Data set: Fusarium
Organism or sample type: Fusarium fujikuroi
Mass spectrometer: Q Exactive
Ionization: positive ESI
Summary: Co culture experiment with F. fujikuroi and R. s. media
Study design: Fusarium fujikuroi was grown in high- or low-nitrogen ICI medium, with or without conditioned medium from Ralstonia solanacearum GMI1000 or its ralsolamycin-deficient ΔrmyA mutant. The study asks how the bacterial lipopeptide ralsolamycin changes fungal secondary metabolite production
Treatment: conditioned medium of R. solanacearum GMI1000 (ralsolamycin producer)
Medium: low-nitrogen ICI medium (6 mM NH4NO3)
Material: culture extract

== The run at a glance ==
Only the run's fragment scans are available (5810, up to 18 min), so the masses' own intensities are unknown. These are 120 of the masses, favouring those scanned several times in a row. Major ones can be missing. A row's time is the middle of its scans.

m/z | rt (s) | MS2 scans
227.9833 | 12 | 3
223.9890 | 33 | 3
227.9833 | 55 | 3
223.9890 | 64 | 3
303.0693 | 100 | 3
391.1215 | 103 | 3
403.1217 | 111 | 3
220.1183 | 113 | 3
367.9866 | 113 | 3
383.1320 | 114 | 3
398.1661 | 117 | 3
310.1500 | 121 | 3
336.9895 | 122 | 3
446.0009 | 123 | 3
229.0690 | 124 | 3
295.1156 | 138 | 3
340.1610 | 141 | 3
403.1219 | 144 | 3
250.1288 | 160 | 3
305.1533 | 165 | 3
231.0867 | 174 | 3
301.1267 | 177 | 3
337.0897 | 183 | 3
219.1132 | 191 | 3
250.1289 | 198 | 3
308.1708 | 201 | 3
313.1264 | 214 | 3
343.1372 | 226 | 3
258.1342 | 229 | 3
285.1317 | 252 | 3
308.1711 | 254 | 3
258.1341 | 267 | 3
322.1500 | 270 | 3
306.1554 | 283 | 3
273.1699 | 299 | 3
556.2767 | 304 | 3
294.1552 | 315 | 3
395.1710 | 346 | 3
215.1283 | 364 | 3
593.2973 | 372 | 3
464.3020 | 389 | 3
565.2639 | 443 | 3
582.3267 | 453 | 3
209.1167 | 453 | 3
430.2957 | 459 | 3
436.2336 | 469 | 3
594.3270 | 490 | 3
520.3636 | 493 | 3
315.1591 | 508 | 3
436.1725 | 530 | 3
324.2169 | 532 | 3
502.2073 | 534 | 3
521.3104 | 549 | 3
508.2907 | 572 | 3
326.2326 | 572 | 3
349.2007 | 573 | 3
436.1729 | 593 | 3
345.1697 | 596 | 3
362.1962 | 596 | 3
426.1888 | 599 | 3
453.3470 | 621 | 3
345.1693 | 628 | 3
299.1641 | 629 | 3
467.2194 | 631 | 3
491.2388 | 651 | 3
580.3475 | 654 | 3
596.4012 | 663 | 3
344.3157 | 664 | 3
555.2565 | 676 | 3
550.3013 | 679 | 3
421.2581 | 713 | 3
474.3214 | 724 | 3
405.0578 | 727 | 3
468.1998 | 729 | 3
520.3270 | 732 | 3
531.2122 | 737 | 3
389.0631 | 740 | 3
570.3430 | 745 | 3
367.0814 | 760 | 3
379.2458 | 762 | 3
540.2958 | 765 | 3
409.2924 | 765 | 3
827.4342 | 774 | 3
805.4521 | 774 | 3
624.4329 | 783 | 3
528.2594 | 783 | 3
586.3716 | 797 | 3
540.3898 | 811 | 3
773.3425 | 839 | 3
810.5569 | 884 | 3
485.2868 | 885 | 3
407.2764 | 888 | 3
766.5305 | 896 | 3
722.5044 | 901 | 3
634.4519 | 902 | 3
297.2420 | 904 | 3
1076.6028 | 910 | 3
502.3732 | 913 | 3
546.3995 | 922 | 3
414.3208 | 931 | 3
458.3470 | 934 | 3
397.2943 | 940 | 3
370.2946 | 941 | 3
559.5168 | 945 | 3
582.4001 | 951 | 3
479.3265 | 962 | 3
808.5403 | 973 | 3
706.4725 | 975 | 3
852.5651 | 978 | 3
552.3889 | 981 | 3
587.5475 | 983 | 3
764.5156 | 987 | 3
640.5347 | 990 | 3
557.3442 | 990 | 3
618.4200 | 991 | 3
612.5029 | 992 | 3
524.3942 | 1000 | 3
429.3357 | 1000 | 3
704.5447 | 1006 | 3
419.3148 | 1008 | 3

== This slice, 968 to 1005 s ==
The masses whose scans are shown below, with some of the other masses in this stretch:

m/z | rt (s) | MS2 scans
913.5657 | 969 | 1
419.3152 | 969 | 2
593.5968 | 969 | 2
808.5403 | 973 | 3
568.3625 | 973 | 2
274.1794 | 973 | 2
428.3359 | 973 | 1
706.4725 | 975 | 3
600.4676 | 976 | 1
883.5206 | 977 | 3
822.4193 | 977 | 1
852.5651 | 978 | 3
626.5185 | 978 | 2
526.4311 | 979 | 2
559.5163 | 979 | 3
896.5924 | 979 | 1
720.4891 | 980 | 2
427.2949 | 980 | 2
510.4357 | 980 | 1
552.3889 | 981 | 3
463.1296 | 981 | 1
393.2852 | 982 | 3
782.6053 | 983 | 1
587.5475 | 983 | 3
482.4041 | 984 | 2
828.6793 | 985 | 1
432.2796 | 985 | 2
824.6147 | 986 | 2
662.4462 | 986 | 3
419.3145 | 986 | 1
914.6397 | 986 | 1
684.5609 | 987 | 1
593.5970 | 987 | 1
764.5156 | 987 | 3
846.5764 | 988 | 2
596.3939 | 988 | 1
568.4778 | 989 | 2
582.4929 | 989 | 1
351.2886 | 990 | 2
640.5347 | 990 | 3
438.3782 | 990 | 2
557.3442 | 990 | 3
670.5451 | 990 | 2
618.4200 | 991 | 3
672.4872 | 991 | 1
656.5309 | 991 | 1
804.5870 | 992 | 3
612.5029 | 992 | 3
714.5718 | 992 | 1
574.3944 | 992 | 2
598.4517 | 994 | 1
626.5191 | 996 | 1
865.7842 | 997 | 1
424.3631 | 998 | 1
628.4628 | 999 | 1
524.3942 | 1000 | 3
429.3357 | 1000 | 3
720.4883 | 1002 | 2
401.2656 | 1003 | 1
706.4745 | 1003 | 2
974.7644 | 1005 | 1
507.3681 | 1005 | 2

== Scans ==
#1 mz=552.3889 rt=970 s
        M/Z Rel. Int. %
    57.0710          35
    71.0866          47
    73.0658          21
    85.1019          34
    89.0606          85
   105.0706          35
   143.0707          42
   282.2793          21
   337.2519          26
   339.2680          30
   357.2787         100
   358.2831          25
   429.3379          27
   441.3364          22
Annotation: Best ion formula, uncertain: C31H54NO7+.
Peaks: 57.0710 C4H9+ | 71.0866 C5H11+ | 73.0658 C4H9O+ | 85.1019 C6H13+ | 105.0706 C8H9+ | 143.0707 C7H11O3+ | 282.2793 C18H36NO+ | 357.2787 C24H37O2+ | 429.3379 C28H45O3+ | 441.3364 C29H45O3+

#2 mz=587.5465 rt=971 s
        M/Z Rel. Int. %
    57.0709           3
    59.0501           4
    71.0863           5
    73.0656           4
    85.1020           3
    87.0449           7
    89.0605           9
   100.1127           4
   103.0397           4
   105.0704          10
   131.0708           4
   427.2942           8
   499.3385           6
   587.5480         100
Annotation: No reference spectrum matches. No confident formula. Small ions: 131.0708 C6H11O3+, 105.0704 C8H9+, 103.0397 C4H7O3+, 100.1127 C6H14N+, 89.0605 C4H9O2+, 87.0449 C4H7O2+, 85.1020 C6H13+, 73.0656 C4H9O+, 71.0863 C5H11+, 59.0501 C3H7O+, 57.0709 C4H9+.

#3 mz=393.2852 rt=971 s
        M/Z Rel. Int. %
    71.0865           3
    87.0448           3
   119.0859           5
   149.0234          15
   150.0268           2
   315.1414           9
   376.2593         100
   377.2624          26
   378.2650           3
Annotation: Best ion formula, uncertain: C21H37N4O3+.
Peaks: 119.0859 C9H11+ | 149.0234 C8H5O3+ | 376.2593 C21H34N3O3+ (NH3 lost)
Candidates for C21H33N3O3 [M+NH4]+, with the chance of each: CC(C)(C)C(=O)Nc1cc(NC(=O)C(C)(C)C)cc(NC(=O)C(C)(C)C)c1: 25% | none of these: 75%

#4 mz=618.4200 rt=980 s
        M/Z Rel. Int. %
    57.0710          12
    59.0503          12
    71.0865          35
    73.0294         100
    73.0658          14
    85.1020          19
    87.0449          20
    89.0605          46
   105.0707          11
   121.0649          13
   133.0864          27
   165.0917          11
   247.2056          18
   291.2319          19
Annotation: Best ion formula, uncertain: C32H60NO10+.
Peaks: 57.0710 C4H9+ | 71.0865 C5H11+ | 73.0294 C3H5O2+ | 73.0658 C4H9O+ | 85.1020 C6H13+ | 87.0449 C4H7O2+ | 89.0605 C4H9O2+ | 105.0707 C8H9+ | 133.0864 C6H13O3+ | 165.0917 C10H13O2+ | 247.2056 C17H27O+ | 291.2319 C19H31O2+

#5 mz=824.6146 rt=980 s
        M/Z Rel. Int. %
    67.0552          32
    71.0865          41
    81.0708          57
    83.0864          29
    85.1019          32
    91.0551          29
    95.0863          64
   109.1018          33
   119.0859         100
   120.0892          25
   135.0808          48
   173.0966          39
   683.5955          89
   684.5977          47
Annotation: Ion formula C47H87NO8P+; adduct and structure open. Likely class: Glycerophospholipids.
Peaks: 67.0552 C5H7+ | 71.0865 C5H11+ | 81.0708 C6H9+ | 83.0864 C6H11+ | 85.1019 C6H13+ | 91.0551 C7H7+ | 95.0863 C7H11+ | 109.1018 C8H13+ | 119.0859 C9H11+ | 173.0966 C12H13O+ | 684.5977 C44H78NO4+

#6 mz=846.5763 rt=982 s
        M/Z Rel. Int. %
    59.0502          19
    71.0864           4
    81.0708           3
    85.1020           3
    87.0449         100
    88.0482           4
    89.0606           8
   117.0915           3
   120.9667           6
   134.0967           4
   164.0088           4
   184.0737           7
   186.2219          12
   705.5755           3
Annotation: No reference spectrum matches. No confident formula. Small ions: 89.0606 C4H9O2+, 87.0449 C4H7O2+.

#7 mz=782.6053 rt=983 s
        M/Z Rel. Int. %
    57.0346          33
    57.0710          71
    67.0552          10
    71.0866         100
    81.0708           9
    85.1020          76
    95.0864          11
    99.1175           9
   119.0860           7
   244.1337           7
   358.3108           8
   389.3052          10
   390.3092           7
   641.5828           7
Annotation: Best ion formula, uncertain: C45H85NO7P+. Likely class: Glycerophospholipids.
Peaks: 57.0346 C3H5O+ | 57.0710 C4H9+ | 67.0552 C5H7+ | 71.0866 C5H11+ | 81.0708 C6H9+ | 85.1020 C6H13+ | 95.0864 C7H11+ | 99.1175 C7H15+ | 119.0860 C9H11+ | 244.1337 C15H18NO2+ | 358.3108 C24H40NO+ | 389.3052 C25H41O3+

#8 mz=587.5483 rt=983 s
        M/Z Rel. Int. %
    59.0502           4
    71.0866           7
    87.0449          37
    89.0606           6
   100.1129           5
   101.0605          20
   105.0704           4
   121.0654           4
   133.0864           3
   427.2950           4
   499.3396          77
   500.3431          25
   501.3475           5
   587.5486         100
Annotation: Ion formula C36H72N2NaO2+; adduct and structure open. Another ion of the same compound would help confirm this.

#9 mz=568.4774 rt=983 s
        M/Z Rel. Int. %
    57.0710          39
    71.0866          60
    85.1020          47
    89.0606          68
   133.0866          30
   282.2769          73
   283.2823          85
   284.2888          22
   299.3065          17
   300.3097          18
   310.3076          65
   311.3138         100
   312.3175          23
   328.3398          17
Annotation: Best ion formula, uncertain: C30H66NO8+.

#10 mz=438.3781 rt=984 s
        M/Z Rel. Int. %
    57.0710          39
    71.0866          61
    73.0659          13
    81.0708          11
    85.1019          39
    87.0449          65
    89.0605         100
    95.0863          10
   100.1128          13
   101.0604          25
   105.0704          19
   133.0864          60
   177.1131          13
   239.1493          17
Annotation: Best ion formula, uncertain: C23H52NO6+.
Peaks: 57.0710 C4H9+ | 71.0866 C5H11+ | 73.0659 C4H9O+ | 81.0708 C6H9+ | 85.1019 C6H13+ | 87.0449 C4H7O2+ | 95.0863 C7H11+ | 101.0604 C5H9O2+ | 105.0704 C8H9+ | 239.1493 C10H23O6+
Candidates for C23H48O6 [M+NH4]+, with the chance of each: 2-[2-[2-[2-(2-tridecoxyethoxy)ethoxy]ethoxy]ethoxy]ethanol, CCCCCCCCCCCCCOCCOCCOCCOCCOCCO: 38% | none of these: 62%

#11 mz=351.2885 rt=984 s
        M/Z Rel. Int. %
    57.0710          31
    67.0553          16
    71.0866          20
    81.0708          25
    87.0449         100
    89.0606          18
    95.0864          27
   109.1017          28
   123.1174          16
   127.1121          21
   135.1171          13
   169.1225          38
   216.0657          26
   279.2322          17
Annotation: Best ion formula, uncertain: C22H39O3+.
Peaks: 57.0710 C4H9+ | 67.0553 C5H7+ | 71.0866 C5H11+ | 81.0708 C6H9+ | 87.0449 C4H7O2+ | 95.0864 C7H11+ | 109.1017 C8H13+ | 123.1174 C9H15+ | 127.1121 C8H15O+ | 135.1171 C10H15+ | 169.1225 C10H17O2+ | 279.2322 C18H31O2+ (C4H8O lost)

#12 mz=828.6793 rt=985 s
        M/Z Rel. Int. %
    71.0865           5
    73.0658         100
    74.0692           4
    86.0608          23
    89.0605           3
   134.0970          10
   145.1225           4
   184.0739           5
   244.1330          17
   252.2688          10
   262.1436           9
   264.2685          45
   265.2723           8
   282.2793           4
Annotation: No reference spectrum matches. No confident formula. Small ions: 134.0970 C9H12N+, 86.0608 C4H8NO+, 73.0658 C4H9O+.

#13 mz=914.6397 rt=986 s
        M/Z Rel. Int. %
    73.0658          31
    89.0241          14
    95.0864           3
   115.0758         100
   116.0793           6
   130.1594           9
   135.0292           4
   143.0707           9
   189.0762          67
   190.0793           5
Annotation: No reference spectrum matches. No confident formula. Small ions: 130.1594 C8H20N+, 115.0758 C6H11O2+, 89.0241 C3H5O3+, 73.0658 C4H9O+.

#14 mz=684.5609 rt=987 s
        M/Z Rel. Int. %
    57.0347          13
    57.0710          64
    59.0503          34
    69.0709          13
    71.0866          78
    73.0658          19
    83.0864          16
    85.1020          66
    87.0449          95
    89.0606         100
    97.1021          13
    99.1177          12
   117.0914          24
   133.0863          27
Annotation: Ion C36H78NO10+, likely [M+NH4]+ of C36H74O10; structure open. Likely class: Organooxygen compounds.
Peaks: 57.0347 C3H5O+ | 57.0710 C4H9+ | 59.0503 C3H7O+ | 69.0709 C5H9+ | 71.0866 C5H11+ | 73.0658 C4H9O+ | 83.0864 C6H11+ | 85.1020 C6H13+ | 87.0449 C4H7O2+ | 97.1021 C7H13+ | 99.1177 C7H15+ | 117.0914 C6H13O2+
Candidates for C36H74O10 [M+NH4]+, with the chance of each: CCCCCCCCCCCCOCC(C)OCC(C)OCC(C)OCC(C)OCC(C)OCC(C)OCCOCCOCCO: 23% | CCCCCCCCCCCCCCCCCCOCCOCCOCCOCCOCCOCCOCCOCCOCCO: 6% | CCCCCCCCCCCCCCOCC(C)OCC(C)OCC(C)OCC(C)OCCOCCOCCOCCOCCO: 4% | none of these: 67%

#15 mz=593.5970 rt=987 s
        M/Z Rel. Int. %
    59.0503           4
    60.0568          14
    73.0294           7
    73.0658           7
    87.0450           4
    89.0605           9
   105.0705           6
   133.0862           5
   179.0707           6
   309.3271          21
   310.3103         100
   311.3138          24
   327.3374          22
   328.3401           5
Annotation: [M+H]+ of C38H76N2O2; probably CCCCCCCCCCCCCCCCCC(=O)NCCNC(=O)CCCCCCCCCCCCCCCCC or a near isomer. Likely class: Fatty Acyls.
Peaks: 59.0503 C3H7O+ | 73.0294 C3H5O2+ | 73.0658 C4H9O+ | 105.0705 C8H9+ | 309.3271 C20H41N2+ | 310.3103 C20H40NO+ | 327.3374 C20H43N2O+

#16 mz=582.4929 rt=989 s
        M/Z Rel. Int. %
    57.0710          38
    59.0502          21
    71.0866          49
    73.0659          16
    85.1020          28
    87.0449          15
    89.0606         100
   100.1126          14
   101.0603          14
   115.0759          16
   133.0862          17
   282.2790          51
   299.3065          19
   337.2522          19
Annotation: Best ion formula, uncertain: C31H68NO8+. Likely class: Organooxygen compounds.
Peaks: 57.0710 C4H9+ | 59.0502 C3H7O+ | 71.0866 C5H11+ | 73.0659 C4H9O+ | 85.1020 C6H13+ | 87.0449 C4H7O2+ | 101.0603 C5H9O2+ | 115.0759 C6H11O2+ | 282.2790 C18H36NO+

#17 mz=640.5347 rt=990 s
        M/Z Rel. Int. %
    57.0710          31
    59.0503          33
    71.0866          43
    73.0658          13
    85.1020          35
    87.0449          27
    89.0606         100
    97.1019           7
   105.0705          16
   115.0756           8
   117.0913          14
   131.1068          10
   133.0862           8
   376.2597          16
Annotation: Ion C34H74NO9+, likely [M+NH4]+ of C34H70O9; structure open.
Peaks: 57.0710 C4H9+ | 59.0503 C3H7O+ | 71.0866 C5H11+ | 73.0658 C4H9O+ | 85.1020 C6H13+ | 87.0449 C4H7O2+ | 97.1019 C7H13+ | 105.0705 C8H9+ | 115.0756 C6H11O2+ | 117.0913 C6H13O2+ | 131.1068 C7H15O2+
Candidates for C34H70O9 [M+NH4]+, with the chance of each: CCCCCCCCCCCCCCCCCCOCCOCCOCCOCCOCCOCCOCCOCCO: 7% | CCCCCCCCCCCCCOCC(C)OCC(C)OCC(C)OCC(C)OCC(C)OCCOCCOCCO: 5% | CCCCCCCCCCCCCCOCC(C)OCC(C)OCC(C)OCC(C)OCCOCCOCCOCCO: 4% | CCCCCCCCCCCCOCC(C)OCC(C)OCC(C)OCC(C)OCC(C)OCC(C)OCCOCCO: 4% | none of these: 80%

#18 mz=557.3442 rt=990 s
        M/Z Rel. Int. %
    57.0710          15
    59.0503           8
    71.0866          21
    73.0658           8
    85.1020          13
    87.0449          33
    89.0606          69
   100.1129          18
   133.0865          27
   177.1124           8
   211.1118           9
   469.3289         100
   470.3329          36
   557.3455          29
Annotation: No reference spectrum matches. Ranked ion formulas (unconfirmed): C28H49N2O9+, score 0.10. Small ions: 133.0865 C6H13O3+, 100.1129 C6H14N+, 89.0606 C4H9O2+, 87.0449 C4H7O2+, 85.1020 C6H13+, 73.0658 C4H9O+, 71.0866 C5H11+.

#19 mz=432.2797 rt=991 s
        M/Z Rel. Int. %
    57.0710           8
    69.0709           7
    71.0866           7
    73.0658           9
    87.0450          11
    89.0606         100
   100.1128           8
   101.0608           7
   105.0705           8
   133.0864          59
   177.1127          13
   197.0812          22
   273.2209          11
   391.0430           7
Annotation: Best ion formula, uncertain: C18H42NO10+.
Peaks: 57.0710 C4H9+ | 69.0709 C5H9+ | 71.0866 C5H11+ | 73.0658 C4H9O+ | 87.0450 C4H7O2+ | 89.0606 C4H9O2+ | 100.1128 C6H14N+ | 101.0608 C5H9O2+ | 105.0705 C8H9+ | 133.0864 C6H13O3+ | 177.1127 C8H17O4+ | 197.0812 C10H13O4+

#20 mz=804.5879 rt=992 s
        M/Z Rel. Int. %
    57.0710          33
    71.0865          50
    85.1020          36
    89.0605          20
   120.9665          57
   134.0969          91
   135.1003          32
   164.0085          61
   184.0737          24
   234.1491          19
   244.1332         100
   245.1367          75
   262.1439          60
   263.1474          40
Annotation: Best ion formula, uncertain: C45H84NNaO7P+. Another ion of the same compound would help confirm this.
Peaks: 57.0710 C4H9+ | 71.0865 C5H11+ | 85.1020 C6H13+ | 134.0969 C9H12N+ | 164.0085 C2H8NNaO4P+ | 234.1491 C14H20NO2+ | 244.1332 C15H18NO2+ | 262.1439 C15H20NO3+

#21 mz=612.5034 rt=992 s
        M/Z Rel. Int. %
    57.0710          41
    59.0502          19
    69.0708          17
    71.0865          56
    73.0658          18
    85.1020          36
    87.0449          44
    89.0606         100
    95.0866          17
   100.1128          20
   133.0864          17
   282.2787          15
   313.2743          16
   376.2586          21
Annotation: Tentatively CCCCCCCCCCCCCCCCOCCOCCOCCOCCOCCOCCOCCOCCO or a related isomer (C32H66O9, [M+NH4]+).
Peaks: 57.0710 C4H9+ | 59.0502 C3H7O+ | 69.0708 C5H9+ | 71.0865 C5H11+ | 73.0658 C4H9O+ | 85.1020 C6H13+ | 87.0449 C4H7O2+ | 95.0866 C7H11+ | 282.2787 C18H36NO+ | 313.2743 C19H37O3+
Candidates for C32H66O9 [M+NH4]+, with the chance of each: CCCCCCCCCCCCCCCCOCCOCCOCCOCCOCCOCCOCCOCCO: 24% | CCCCCCCCCCCCCCOCC(C)OCC(C)OCCOCCOCCOCCOCCOCCO: 8% | CCCCCCCCCCCCCCCOCC(C)OCCOCCOCCOCCOCCOCCOCCO: 3% | none of these: 65%

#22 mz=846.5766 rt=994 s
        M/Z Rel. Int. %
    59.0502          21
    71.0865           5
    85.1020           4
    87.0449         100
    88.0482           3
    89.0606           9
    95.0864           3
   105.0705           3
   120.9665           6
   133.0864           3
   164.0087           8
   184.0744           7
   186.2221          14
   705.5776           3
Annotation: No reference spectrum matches. No confident formula. Small ions: 89.0606 C4H9O2+, 87.0449 C4H7O2+, 71.0865 C5H11+.

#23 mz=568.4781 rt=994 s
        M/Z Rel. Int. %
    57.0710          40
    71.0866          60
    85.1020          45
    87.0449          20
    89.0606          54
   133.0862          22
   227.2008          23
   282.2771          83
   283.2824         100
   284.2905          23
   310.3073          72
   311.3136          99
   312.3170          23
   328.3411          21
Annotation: Best ion formula, uncertain: C30H66NO8+.

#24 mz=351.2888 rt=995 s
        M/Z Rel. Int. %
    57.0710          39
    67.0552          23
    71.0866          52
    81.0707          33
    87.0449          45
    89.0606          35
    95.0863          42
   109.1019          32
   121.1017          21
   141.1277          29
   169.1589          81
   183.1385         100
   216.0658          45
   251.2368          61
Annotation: Best ion formula, uncertain: C22H39O3+.
Peaks: 57.0710 C4H9+ | 67.0552 C5H7+ | 71.0866 C5H11+ | 81.0707 C6H9+ | 87.0449 C4H7O2+ | 95.0863 C7H11+ | 109.1019 C8H13+ | 121.1017 C9H13+ | 141.1277 C9H17O+ | 169.1589 C11H21O+ | 183.1385 C11H19O2+ | 251.2368 C17H31O+

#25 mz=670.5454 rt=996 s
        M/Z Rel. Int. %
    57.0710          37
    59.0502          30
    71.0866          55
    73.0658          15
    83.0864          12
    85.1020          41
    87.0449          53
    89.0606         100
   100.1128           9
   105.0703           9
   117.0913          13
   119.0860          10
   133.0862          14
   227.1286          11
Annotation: Ion C35H76NO10+, likely [M+NH4]+ of C35H72O10; structure open.
Peaks: 57.0710 C4H9+ | 59.0502 C3H7O+ | 71.0866 C5H11+ | 73.0658 C4H9O+ | 83.0864 C6H11+ | 85.1020 C6H13+ | 87.0449 C4H7O2+ | 105.0703 C8H9+ | 117.0913 C6H13O2+ | 119.0860 C9H11+ | 227.1286 C12H19O4+
Candidates for C35H72O10 [M+NH4]+, with the chance of each: CCCCCCCCCCCCOCC(C)OCC(C)OCC(C)OCC(C)OCC(C)OCCOCCOCCOCCO: 7% | CCCCCCCCCCCCOCCOCCOCCOCCOCCOCCOCCOCCOCCOCCCCC: 7% | CCCCCCCCCCCCOCCOCCOCCOCCOC(C)COC(C)COC(C)COC(C)COC(C)CO: 5% | CCCCCCCCCCCCOCCOCCOCCOCCOCCOCCOCCOCCOCCOCC(C)CC: 5% | none of these: 76%

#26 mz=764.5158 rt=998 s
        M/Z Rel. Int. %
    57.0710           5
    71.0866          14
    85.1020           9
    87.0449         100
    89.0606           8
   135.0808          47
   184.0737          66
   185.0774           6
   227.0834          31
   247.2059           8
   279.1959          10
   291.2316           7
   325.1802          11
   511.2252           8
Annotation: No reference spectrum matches. No confident formula. Small ions: 89.0606 C4H9O2+, 87.0449 C4H7O2+, 85.1020 C6H13+, 71.0866 C5H11+.

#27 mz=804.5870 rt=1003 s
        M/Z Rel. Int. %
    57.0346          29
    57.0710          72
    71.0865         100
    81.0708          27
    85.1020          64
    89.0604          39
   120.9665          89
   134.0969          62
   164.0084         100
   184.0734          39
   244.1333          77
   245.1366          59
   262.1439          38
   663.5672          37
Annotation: Best ion formula, uncertain: C45H84NNaO7P+. Likely class: Glycerophospholipids.
Peaks: 57.0346 C3H5O+ | 57.0710 C4H9+ | 71.0865 C5H11+ | 81.0708 C6H9+ | 85.1020 C6H13+ | 134.0969 C9H12N+ | 164.0084 C2H8NNaO4P+ | 244.1333 C15H18NO2+ | 262.1439 C15H20NO3+ | 663.5672 C43H76NaO3+

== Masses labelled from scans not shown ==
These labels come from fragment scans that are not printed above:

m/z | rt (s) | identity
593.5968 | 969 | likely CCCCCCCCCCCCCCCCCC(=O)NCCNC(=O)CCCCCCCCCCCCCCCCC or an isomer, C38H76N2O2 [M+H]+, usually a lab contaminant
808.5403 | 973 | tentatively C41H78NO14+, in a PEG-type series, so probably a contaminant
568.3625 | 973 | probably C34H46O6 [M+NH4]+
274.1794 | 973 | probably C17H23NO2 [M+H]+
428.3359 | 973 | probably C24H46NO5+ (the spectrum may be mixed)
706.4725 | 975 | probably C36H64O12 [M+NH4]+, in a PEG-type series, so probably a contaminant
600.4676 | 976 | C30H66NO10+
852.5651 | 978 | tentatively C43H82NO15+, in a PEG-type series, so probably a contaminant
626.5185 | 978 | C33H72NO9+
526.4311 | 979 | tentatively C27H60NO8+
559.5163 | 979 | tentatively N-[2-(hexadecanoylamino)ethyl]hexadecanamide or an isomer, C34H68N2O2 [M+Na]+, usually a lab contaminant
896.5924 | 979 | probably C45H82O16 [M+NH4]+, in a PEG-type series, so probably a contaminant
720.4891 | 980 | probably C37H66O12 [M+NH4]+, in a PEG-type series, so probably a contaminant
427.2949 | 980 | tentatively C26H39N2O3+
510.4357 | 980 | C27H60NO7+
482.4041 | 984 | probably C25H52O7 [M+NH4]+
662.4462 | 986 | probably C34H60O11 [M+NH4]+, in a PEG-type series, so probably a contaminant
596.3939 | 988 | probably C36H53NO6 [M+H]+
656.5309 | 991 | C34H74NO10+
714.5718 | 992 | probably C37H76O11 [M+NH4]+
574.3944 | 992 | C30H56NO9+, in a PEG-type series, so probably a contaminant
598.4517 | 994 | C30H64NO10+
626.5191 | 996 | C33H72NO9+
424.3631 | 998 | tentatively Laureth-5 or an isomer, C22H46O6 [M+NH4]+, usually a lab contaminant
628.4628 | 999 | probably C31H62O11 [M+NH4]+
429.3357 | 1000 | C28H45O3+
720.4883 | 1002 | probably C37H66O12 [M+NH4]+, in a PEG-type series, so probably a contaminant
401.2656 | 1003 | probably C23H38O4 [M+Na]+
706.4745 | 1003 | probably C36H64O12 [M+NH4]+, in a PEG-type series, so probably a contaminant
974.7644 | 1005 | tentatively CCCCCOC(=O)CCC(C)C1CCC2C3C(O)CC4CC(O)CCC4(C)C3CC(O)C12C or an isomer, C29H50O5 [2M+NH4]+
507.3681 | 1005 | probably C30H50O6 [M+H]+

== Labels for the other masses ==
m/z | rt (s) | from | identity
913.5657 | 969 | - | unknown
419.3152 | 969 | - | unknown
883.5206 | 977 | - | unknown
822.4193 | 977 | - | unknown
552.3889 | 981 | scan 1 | tentatively C31H54NO7+
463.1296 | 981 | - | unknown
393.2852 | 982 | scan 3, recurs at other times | tentatively C21H37N4O3+ (perhaps background, or a peak's tail)
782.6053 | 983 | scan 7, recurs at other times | tentatively C45H85NO7P+ (perhaps background, or a peak's tail)
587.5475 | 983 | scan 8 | probably C36H72N2NaO2+
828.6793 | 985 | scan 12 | unknown
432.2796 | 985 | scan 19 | tentatively C18H42NO10+
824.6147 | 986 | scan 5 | C47H87NO8P+
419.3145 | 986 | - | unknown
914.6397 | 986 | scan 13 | unknown
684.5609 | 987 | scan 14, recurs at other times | probably C36H74O10 [M+NH4]+ (perhaps background, or a peak's tail)
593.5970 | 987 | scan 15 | likely CCCCCCCCCCCCCCCCCC(=O)NCCNC(=O)CCCCCCCCCCCCCCCCC or an isomer, C38H76N2O2 [M+H]+, usually a lab contaminant
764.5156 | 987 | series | likely an ethoxylated polymer, one of a series 44.026 Da apart in neutral mass
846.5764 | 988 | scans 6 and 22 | unknown
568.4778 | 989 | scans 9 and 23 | tentatively C30H66NO8+
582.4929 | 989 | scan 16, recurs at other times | tentatively C31H68NO8+ (perhaps background, or a peak's tail)
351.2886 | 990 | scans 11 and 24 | tentatively C22H39O3+
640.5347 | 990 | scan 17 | probably C34H70O9 [M+NH4]+
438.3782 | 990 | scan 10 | tentatively C23H52NO6+
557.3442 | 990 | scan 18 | unknown
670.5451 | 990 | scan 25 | probably C35H72O10 [M+NH4]+
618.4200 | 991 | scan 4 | tentatively C32H60NO10+, in a PEG-type series, so probably a contaminant
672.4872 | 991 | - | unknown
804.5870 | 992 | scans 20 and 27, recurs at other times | tentatively C45H84NNaO7P+ (perhaps background, or a peak's tail)
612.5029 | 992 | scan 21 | tentatively CCCCCCCCCCCCCCCCOCCOCCOCCOCCOCCOCCOCCOCCO or an isomer, C32H66O9 [M+NH4]+, usually a lab contaminant
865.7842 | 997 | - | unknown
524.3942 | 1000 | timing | probably [M+NH4]+ of the molecule that gives 507.3681 (C30H50O6)

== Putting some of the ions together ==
- At 1005 s, 2 masses probably come from one molecule, C30H50O6: 507.3681 [M+H]+ and 524.3942 [M+NH4]+.